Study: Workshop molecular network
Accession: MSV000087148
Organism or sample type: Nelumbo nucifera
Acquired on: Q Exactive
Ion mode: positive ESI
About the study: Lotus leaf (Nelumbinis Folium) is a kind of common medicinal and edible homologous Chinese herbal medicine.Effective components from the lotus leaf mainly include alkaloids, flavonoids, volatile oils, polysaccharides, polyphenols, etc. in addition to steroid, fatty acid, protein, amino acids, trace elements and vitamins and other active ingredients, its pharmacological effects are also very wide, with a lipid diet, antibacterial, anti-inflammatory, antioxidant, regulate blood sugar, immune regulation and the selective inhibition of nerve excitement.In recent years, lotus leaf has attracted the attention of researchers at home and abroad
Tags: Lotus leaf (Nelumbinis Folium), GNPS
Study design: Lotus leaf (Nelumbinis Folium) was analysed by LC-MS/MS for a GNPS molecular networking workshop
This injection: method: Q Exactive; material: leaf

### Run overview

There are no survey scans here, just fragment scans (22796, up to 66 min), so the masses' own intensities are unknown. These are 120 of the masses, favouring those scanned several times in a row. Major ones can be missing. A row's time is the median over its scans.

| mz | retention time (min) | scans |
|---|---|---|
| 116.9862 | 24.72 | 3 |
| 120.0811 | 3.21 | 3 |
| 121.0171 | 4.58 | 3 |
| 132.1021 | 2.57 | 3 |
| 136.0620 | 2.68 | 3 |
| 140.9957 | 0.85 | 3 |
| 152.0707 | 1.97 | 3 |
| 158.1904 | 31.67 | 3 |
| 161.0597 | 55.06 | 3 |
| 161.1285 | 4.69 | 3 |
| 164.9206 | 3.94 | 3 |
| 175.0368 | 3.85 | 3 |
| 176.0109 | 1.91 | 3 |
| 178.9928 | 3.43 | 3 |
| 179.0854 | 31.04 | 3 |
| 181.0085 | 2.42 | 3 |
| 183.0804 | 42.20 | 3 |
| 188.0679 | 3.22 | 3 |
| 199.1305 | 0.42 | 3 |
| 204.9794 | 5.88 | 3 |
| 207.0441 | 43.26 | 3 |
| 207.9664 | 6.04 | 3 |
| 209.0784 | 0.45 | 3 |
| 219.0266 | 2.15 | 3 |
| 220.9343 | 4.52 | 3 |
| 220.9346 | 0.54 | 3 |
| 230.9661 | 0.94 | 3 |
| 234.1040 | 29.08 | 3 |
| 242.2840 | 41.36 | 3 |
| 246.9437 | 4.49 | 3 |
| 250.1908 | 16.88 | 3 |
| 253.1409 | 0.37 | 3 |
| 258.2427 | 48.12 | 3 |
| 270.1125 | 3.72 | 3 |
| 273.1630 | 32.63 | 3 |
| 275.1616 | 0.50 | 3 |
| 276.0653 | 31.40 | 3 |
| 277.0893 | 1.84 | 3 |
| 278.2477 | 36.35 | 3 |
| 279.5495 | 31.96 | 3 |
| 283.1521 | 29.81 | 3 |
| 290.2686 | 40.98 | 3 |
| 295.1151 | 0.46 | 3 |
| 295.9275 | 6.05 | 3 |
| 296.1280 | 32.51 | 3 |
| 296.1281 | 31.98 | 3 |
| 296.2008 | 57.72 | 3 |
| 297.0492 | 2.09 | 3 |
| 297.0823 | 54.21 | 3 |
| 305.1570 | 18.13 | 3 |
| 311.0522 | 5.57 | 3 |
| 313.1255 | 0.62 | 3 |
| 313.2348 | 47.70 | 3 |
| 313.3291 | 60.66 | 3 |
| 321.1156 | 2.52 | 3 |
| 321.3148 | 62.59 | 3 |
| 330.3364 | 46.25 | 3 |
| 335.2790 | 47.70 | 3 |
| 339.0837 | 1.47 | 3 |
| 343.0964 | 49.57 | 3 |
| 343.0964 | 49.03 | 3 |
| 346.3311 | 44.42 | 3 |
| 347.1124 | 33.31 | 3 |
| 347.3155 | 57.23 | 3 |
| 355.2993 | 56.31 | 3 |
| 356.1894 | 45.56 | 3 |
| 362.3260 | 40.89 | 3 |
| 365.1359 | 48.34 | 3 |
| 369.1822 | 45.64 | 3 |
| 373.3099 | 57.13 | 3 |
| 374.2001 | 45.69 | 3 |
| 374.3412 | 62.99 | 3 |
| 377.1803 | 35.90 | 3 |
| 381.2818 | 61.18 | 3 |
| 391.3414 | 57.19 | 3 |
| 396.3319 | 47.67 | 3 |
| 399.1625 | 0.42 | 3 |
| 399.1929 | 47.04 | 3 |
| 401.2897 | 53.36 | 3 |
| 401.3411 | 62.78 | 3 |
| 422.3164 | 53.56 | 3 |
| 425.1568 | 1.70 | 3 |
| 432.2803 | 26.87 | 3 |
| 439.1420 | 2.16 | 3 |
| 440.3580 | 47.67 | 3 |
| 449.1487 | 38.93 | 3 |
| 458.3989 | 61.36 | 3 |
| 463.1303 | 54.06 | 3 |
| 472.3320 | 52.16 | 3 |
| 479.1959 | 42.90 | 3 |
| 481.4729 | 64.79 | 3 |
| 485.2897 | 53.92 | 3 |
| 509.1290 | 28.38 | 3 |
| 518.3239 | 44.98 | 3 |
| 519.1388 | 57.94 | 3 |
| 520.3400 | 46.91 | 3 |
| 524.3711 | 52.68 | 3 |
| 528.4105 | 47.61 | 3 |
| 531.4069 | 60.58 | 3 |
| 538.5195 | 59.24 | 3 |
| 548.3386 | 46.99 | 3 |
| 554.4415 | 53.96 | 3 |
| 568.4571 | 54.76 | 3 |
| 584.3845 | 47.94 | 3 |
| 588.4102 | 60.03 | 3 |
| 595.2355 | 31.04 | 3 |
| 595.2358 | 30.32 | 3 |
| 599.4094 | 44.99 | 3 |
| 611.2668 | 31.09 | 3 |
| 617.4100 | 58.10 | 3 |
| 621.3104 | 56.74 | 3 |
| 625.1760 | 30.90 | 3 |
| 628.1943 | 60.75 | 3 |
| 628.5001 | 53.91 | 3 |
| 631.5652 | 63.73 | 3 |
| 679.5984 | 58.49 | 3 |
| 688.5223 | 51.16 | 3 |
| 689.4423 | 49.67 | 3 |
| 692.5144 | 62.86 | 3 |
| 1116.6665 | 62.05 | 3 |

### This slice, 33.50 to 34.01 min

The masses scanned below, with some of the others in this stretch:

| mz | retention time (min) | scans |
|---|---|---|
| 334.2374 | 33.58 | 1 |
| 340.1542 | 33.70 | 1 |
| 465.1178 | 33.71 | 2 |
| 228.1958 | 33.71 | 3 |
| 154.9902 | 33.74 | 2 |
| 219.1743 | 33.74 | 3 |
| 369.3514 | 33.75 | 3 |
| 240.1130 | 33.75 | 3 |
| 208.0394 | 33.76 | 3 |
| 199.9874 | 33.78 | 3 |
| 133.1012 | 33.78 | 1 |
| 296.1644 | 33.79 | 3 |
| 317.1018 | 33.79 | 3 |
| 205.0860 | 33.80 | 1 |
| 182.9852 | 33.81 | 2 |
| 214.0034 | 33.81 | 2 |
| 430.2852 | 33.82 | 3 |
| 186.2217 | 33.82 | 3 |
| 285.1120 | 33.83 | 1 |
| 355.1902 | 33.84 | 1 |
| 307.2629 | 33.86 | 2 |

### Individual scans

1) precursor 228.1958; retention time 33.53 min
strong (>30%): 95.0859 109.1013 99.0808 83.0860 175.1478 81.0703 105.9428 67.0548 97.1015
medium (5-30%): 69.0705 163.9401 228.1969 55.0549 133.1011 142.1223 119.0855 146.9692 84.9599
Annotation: The ion is C13H26NO2+.
Annotated peaks: 228.1969 C13H26NO2+ precursor; 175.1478 C13H19+ (loss of 2 H2O + NH3); 133.1011 C10H13+; 119.0855 C9H11+; 109.1013 C8H13+; 99.0808 C6H11O+; 97.1015 C7H13+; 95.0859 C7H11+; 83.0860 C6H11+; 81.0703 C6H9+; 69.0705 C5H9+; 67.0548 C5H7+; 55.0549 C4H7+

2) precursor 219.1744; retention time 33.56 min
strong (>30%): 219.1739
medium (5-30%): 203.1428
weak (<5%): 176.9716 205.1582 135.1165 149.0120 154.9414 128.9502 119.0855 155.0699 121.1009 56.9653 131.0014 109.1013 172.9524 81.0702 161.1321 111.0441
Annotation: The ion is C15H23O+.
Ranked candidates for C15H22O [M+H]+: beta-Sinensal, C=CC(=C)CCC=C(C)CCC=C(C)C=O: 0.24; Buddledin C, C=C1CCC=C(C)C(=O)CC2C1CC2(C)C: 0.07; none of these: 0.69
Annotated peaks: 219.1739 C15H23O+ precursor; 205.1582 C14H21O+ (loss of CH2); 203.1428 C14H19O+ (loss of CH4); 161.1321 C12H17+ (loss of C3H6O); 135.1165 C10H15+ (loss of C5H8O); 121.1009 C9H13+ (loss of C6H10O); 119.0855 C9H11+; 109.1013 C8H13+; 81.0702 C6H9+

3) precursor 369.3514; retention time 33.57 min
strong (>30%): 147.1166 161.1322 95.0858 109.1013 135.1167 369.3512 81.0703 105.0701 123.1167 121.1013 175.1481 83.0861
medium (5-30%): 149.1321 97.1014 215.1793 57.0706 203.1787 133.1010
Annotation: The ion is C27H45+. Class: Steroids and steroid derivatives.
Annotated peaks: 369.3512 C27H45+ precursor; 215.1793 C16H23+; 203.1787 C15H23+; 175.1481 C13H19+; 161.1322 C12H17+; 149.1321 C11H17+; 147.1166 C11H15+; 135.1167 C10H15+; 133.1010 C10H13+; 123.1167 C9H15+; 121.1013 C9H13+; 109.1013 C8H13+; 105.0701 C8H9+; 97.1014 C7H13+; 95.0858 C7H11+; 83.0861 C6H11+; 81.0703 C6H9+; 57.0706 C4H9+

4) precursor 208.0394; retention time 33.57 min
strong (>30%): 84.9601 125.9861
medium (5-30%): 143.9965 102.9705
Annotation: Likely calcium adduct ion: CaC7H10N3O2+.

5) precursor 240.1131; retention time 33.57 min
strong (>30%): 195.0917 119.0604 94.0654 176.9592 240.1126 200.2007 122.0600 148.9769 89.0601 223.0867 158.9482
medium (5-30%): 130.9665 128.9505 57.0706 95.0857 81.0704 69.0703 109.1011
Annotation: C14H14N3O+; most likely C14H13N3O as [M+H]+. No structure assigned.
Annotated peaks: 240.1126 C14H14N3O+ precursor; 223.0867 C14H11N2O+ (loss of NH3); 195.0917 C13H11N2+ (loss of CH3NO); 122.0600 C7H8NO+; 119.0604 C7H7N2+; 94.0654 C6H8N+; 81.0704 C6H9+; 69.0703 C5H9+; 57.0706 C4H9+

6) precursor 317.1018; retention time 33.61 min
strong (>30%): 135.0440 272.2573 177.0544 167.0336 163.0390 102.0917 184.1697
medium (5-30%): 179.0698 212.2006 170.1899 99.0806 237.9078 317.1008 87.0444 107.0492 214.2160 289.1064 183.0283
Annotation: C17H17O6+; most likely C17H16O6 as [M+H]+. No structure assigned.
Annotated peaks: 317.1008 C17H17O6+ precursor; 183.0283 C8H7O5+; 179.0698 C10H11O3+; 177.0544 C10H9O3+; 167.0336 C8H7O4+; 163.0390 C9H7O3+; 135.0440 C8H7O2+; 107.0492 C7H7O+; 99.0806 C6H11O+; 87.0444 C4H7O2+

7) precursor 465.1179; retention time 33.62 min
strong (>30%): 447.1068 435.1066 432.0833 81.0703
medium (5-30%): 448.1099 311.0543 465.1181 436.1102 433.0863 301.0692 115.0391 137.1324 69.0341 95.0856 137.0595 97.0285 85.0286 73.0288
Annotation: Tentatively COc1cc(C2Oc3c(O)cc(-c4cc(=O)c5c(O)cc(O)cc5o4)cc3C2CO)ccc1O or a related isomer (C25H20O9, [M+H]+).
Annotated peaks: 465.1181 C25H21O9+ precursor; 447.1068 C25H19O8+ (loss of H2O); 435.1066 C24H19O8+ (loss of CH2O); 432.0833 C24H16O8+•; 137.0595 C8H9O2+; 115.0391 C5H7O3+; 97.0285 C5H5O2+; 95.0856 C7H11+; 85.0286 C4H5O2+; 81.0703 C6H9+; 73.0288 C3H5O2+; 69.0341 C4H5O+

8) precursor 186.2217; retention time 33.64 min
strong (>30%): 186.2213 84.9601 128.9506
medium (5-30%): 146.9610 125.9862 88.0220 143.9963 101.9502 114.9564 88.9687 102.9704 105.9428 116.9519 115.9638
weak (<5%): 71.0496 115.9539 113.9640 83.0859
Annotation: The ion is C12H28N+. May be an in-source fragment. Much of the strong signal is not assigned to this ion.

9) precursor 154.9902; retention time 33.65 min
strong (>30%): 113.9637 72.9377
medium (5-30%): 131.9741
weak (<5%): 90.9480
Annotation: Reads as inorganic or metal-containing ion.

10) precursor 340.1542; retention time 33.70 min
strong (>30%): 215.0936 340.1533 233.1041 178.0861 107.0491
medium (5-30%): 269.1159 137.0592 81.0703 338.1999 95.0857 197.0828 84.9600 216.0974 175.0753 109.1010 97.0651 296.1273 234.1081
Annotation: Tentative composition C20H22NO4+.
Annotated peaks: 340.1533 C20H22NO4+ precursor; 233.1041 C13H15NO3+•; 215.0936 C13H13NO2+•; 197.0828 C13H11NO+•; 178.0861 C10H12NO2+; 175.0753 C11H11O2+; 137.0592 C8H9O2+; 109.1010 C8H13+; 107.0491 C7H7O+; 97.0651 C6H9O+; 95.0857 C7H11+; 81.0703 C6H9+

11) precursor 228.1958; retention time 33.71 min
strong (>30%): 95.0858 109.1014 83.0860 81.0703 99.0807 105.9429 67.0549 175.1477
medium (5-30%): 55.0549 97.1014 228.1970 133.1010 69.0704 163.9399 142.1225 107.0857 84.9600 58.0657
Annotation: The ion is C13H26NO2+.
Annotated peaks: 228.1970 C13H26NO2+ precursor; 175.1477 C13H19+ (loss of 2 H2O + NH3); 133.1010 C10H13+; 109.1014 C8H13+; 107.0857 C8H11+; 99.0807 C6H11O+; 97.1014 C7H13+; 95.0858 C7H11+; 83.0860 C6H11+; 81.0703 C6H9+; 69.0704 C5H9+; 67.0549 C5H7+; 55.0549 C4H7+

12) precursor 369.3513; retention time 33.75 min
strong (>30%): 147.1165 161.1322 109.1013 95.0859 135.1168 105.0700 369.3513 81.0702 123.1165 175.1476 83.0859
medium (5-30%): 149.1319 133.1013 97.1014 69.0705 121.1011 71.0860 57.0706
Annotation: The ion is C27H45+. Class: Steroids and steroid derivatives.
Ranked candidates: Cholestan-3-One, CC(C)CCCC(C)C1CCC2C3CCC4CC(=O)CCC4(C)C3CCC12C as [M+H-H2O]+: 0.18; 5-beta-cholestan-3-beta,6-beta-diol, CC(C)CCCC(C)C1CCC2C3CC(O)C4CC(O)CCC4(C)C3CCC12C as [M+H-2H2O]+: 0.07; 5beta-cholestane-3alpha,7alpha-diol, CC(C)CCCC(C)C1CCC2C3C(O)CC4CC(O)CCC4(C)C3CCC12C as [M+H-2H2O]+: 0.06; 5alpha-Hydroxycholesterol, CC(C)CCCC(C)C1CCC2C3CCC4(O)CC(O)CCC4(C)C3CCC12C as [M+H-2H2O]+: 0.06; CC(C)CCCC(C)C1CCC2C3CCC4CC(O)CC(O)C4(C)C3CCC12C as [M+H-2H2O]+: 0.05; none of these: 0.58
Annotated peaks: 369.3513 C27H45+ precursor; 175.1476 C13H19+; 161.1322 C12H17+; 149.1319 C11H17+; 147.1165 C11H15+; 135.1168 C10H15+; 133.1013 C10H13+; 123.1165 C9H15+; 121.1011 C9H13+; 109.1013 C8H13+; 105.0700 C8H9+; 97.1014 C7H13+; 95.0859 C7H11+; 83.0859 C6H11+; 81.0702 C6H9+; 71.0860 C5H11+; 69.0705 C5H9+; 57.0706 C4H9+

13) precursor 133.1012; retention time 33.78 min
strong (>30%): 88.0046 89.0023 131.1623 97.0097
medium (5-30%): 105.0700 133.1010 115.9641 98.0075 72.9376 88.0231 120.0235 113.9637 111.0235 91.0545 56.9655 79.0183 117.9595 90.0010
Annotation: Tentative composition C10H13+. May be an in-source fragment. Much of the strong signal is not assigned to this ion.

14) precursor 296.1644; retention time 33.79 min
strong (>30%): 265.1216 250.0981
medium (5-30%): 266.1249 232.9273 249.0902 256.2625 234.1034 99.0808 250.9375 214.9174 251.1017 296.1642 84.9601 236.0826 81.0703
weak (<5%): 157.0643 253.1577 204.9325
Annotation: The ion is C19H22NO2+.

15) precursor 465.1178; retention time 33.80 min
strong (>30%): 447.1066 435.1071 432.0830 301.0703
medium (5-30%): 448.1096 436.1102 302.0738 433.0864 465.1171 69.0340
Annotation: C25H21O9+; most likely C25H20O9 as [M+H]+. No structure assigned.
Annotated peaks: 465.1171 C25H21O9+ precursor; 447.1066 C25H19O8+ (loss of H2O); 435.1071 C24H19O8+ (loss of CH2O); 301.0703 C16H13O6+; 69.0340 C4H5O+

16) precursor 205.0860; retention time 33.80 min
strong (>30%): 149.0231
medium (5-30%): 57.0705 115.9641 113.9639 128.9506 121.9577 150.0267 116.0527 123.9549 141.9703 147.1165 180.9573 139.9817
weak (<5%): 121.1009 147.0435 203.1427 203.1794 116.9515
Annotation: Tentative composition C12H13O3+.
Ranked candidates for C12H14O4 [M+H-H2O]+: Diethyl phthalate, CCOC(=O)c1ccccc1C(=O)OCC: 0.10; Monobutyl phthalate, CCCCOC(=O)c1ccccc1C(=O)O: 0.05; none of these: 0.85
Annotated peaks: 149.0231 C8H5O3+ (loss of C4H8); 147.0435 C9H7O2+ (loss of C3H6O); 121.1009 C9H13+ (loss of C3O3); 57.0705 C4H9+

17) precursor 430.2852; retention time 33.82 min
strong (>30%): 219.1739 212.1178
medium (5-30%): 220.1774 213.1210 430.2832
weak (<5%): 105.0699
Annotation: Tentative composition C28H36N3O+.
Ranked candidates for C28H35N3O [M+H]+: CC(C)(C)c1cc(CNC(=Nc2ccccc2)Nc2ccccc2)cc(C(C)(C)C)c1O (in silico): 0.13; none of these: 0.87
Annotated peaks: 430.2832 C28H36N3O+ precursor; 219.1739 C15H23O+; 212.1178 C13H14N3+; 105.0699 C8H9+

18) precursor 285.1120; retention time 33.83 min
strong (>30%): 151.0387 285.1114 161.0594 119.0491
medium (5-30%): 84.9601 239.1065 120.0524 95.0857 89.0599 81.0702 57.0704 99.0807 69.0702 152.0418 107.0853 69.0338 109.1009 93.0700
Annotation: C17H17O4+; most likely C17H16O4 as [M+H]+. No structure assigned.
Annotated peaks: 285.1114 C17H17O4+ precursor; 239.1065 C16H15O2+ (loss of CH2O2); 161.0594 C10H9O2+; 151.0387 C8H7O3+; 119.0491 C8H7O+; 107.0853 C8H11+; 99.0807 C6H11O+; 95.0857 C7H11+; 93.0700 C7H9+; 81.0702 C6H9+; 69.0702 C5H9+; 69.0338 C4H5O+; 57.0704 C4H9+

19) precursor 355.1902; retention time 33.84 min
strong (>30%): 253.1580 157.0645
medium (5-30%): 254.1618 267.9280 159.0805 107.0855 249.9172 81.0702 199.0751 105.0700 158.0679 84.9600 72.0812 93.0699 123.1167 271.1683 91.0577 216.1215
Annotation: C22H27O4+; most likely C22H26O4 as [M+H]+. No structure assigned. Class: Steroids and steroid derivatives.
Ranked candidates for C22H26O4 [M+H]+: CC(=O)Oc1ccc2c(c1)CCC1C2=CCC2(C)C(OC(C)=O)CCC12: 0.22; none of these: 0.78
Annotated peaks: 253.1580 C18H21O+; 199.0751 C13H11O2+; 159.0805 C11H11O+; 157.0645 C11H9O+; 123.1167 C9H15+; 107.0855 C8H11+; 105.0700 C8H9+; 93.0699 C7H9+; 81.0702 C6H9+

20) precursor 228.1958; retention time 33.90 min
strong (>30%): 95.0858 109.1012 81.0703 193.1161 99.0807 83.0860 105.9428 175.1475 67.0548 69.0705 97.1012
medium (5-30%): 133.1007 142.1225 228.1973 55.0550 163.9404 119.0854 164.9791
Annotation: The ion is C13H26NO2+.
Annotated peaks: 228.1973 C13H26NO2+ precursor; 175.1475 C13H19+ (loss of 2 H2O + NH3); 133.1007 C10H13+; 119.0854 C9H11+; 109.1012 C8H13+; 99.0807 C6H11O+; 97.1012 C7H13+; 95.0858 C7H11+; 83.0860 C6H11+; 81.0703 C6H9+; 69.0705 C5H9+; 67.0548 C5H7+; 55.0550 C4H7+

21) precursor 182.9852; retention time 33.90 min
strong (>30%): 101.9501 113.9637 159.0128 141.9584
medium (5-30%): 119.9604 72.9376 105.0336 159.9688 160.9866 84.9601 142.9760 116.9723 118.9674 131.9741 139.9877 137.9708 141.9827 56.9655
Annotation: Reads as inorganic or metal-containing ion.

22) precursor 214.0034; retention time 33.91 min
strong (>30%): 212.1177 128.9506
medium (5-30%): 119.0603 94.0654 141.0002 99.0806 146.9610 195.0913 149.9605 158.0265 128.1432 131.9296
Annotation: Not annotated.

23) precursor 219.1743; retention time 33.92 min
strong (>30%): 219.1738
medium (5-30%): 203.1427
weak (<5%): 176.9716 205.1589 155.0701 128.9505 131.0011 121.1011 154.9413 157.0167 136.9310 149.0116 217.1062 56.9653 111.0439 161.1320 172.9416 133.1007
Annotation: The ion is C15H23O+.

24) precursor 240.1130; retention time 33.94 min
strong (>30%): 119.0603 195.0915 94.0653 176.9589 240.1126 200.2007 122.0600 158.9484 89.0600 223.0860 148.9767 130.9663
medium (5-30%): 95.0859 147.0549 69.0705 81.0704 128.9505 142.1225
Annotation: C14H14N3O+; most likely C14H13N3O as [M+H]+. No structure assigned.
Annotated peaks: 240.1126 C14H14N3O+ precursor; 223.0860 C14H11N2O+ (loss of NH3); 195.0915 C13H11N2+ (loss of CH3NO); 147.0549 C8H7N2O+ (loss of C6H7N); 122.0600 C7H8NO+; 119.0603 C7H7N2+; 94.0653 C6H8N+; 81.0704 C6H9+; 69.0705 C5H9+

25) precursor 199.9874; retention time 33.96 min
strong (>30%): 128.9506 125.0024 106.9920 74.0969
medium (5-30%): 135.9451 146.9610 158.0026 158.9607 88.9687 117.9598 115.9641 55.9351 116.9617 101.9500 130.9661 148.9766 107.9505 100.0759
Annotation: Reads as inorganic or metal-containing ion.

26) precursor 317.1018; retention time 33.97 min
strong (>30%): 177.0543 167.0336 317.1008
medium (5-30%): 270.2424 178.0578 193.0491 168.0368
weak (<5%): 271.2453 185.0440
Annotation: C17H17O6+; most likely C17H16O6 as [M+H]+. No structure assigned.
Ranked candidates for C17H16O6 [M+H]+: COc1cc(O)c(C(=O)C=Cc2ccc(O)c(OC)c2)c(O)c1: 0.05; Eriodictyol 7,3'-dimethyl ether, COc1cc(O)c2c(c1)OC(c1ccc(O)c(OC)c1)CC2=O: 0.05; none of these: 0.90
Annotated peaks: 317.1008 C17H17O6+ precursor; 193.0491 C10H9O4+; 185.0440 C8H9O5+; 177.0543 C10H9O3+; 167.0336 C8H7O4+

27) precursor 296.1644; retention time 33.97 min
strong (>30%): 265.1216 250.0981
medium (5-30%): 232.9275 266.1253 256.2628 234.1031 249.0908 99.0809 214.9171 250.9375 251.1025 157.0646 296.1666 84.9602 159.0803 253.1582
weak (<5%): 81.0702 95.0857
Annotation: The ion is C19H22NO2+.
Annotated peaks: 296.1666 C19H22NO2+ precursor; 265.1216 C18H17O2+ (loss of CH5N); 253.1582 C18H21O+ (loss of HNCO); 250.0981 C17H14O2+•; 159.0803 C11H11O+; 157.0646 C11H9O+; 99.0809 C6H11O+; 95.0857 C7H11+; 81.0702 C6H9+

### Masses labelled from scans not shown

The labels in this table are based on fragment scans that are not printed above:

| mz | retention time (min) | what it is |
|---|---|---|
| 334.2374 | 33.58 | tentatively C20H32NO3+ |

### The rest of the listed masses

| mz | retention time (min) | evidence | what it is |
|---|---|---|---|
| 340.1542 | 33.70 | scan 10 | tentatively C20H22NO4+ |
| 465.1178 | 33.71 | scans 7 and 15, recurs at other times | tentatively COc1cc(C2Oc3c(O)cc(-c4cc(=O)c5c(O)cc(O)cc5o4)cc3C2CO)ccc1O or an isomer, C25H20O9 [M+H]+ (perhaps background, or a peak's tail) |
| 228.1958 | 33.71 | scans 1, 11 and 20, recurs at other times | C13H26NO2+ (perhaps background, or a peak's tail) |
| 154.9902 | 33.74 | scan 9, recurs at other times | probably an inorganic or metal-containing ion (perhaps background, or a peak's tail) |
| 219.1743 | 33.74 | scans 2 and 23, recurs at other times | C15H23O+ (perhaps background, or a peak's tail) |
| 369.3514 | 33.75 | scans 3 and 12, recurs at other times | C27H45+ (perhaps background, or a peak's tail) |
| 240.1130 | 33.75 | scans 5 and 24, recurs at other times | probably C14H13N3O [M+H]+ (perhaps background, or a peak's tail) |
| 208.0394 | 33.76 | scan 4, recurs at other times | probably a calcium adduct ion (perhaps background, or a peak's tail) |
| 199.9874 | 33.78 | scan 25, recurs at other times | probably an inorganic or metal-containing ion (perhaps background, or a peak's tail) |
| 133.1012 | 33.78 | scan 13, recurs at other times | tentatively C10H13+ (the spectrum may be mixed) (perhaps background, or a peak's tail) |
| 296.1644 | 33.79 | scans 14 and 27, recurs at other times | probably C19H22NO2+ (perhaps background, or a peak's tail) |
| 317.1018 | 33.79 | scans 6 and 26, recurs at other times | probably C17H16O6 [M+H]+ (perhaps background, or a peak's tail) |
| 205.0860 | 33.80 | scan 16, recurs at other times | tentatively C12H13O3+ (perhaps background, or a peak's tail) |
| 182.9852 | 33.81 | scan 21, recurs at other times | probably an inorganic or metal-containing ion (perhaps background, or a peak's tail) |
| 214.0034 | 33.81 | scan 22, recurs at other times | not assigned (perhaps background, or a peak's tail) |
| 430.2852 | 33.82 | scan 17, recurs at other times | tentatively C28H36N3O+ (perhaps background, or a peak's tail) |
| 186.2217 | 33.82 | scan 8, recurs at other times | probably C12H28N+ (the spectrum may be mixed) (perhaps background, or a peak's tail) |
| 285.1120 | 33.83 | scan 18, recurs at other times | probably C17H16O4 [M+H]+ (perhaps background, or a peak's tail) |
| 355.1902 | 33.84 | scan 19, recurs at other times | probably C22H26O4 [M+H]+ (perhaps background, or a peak's tail) |
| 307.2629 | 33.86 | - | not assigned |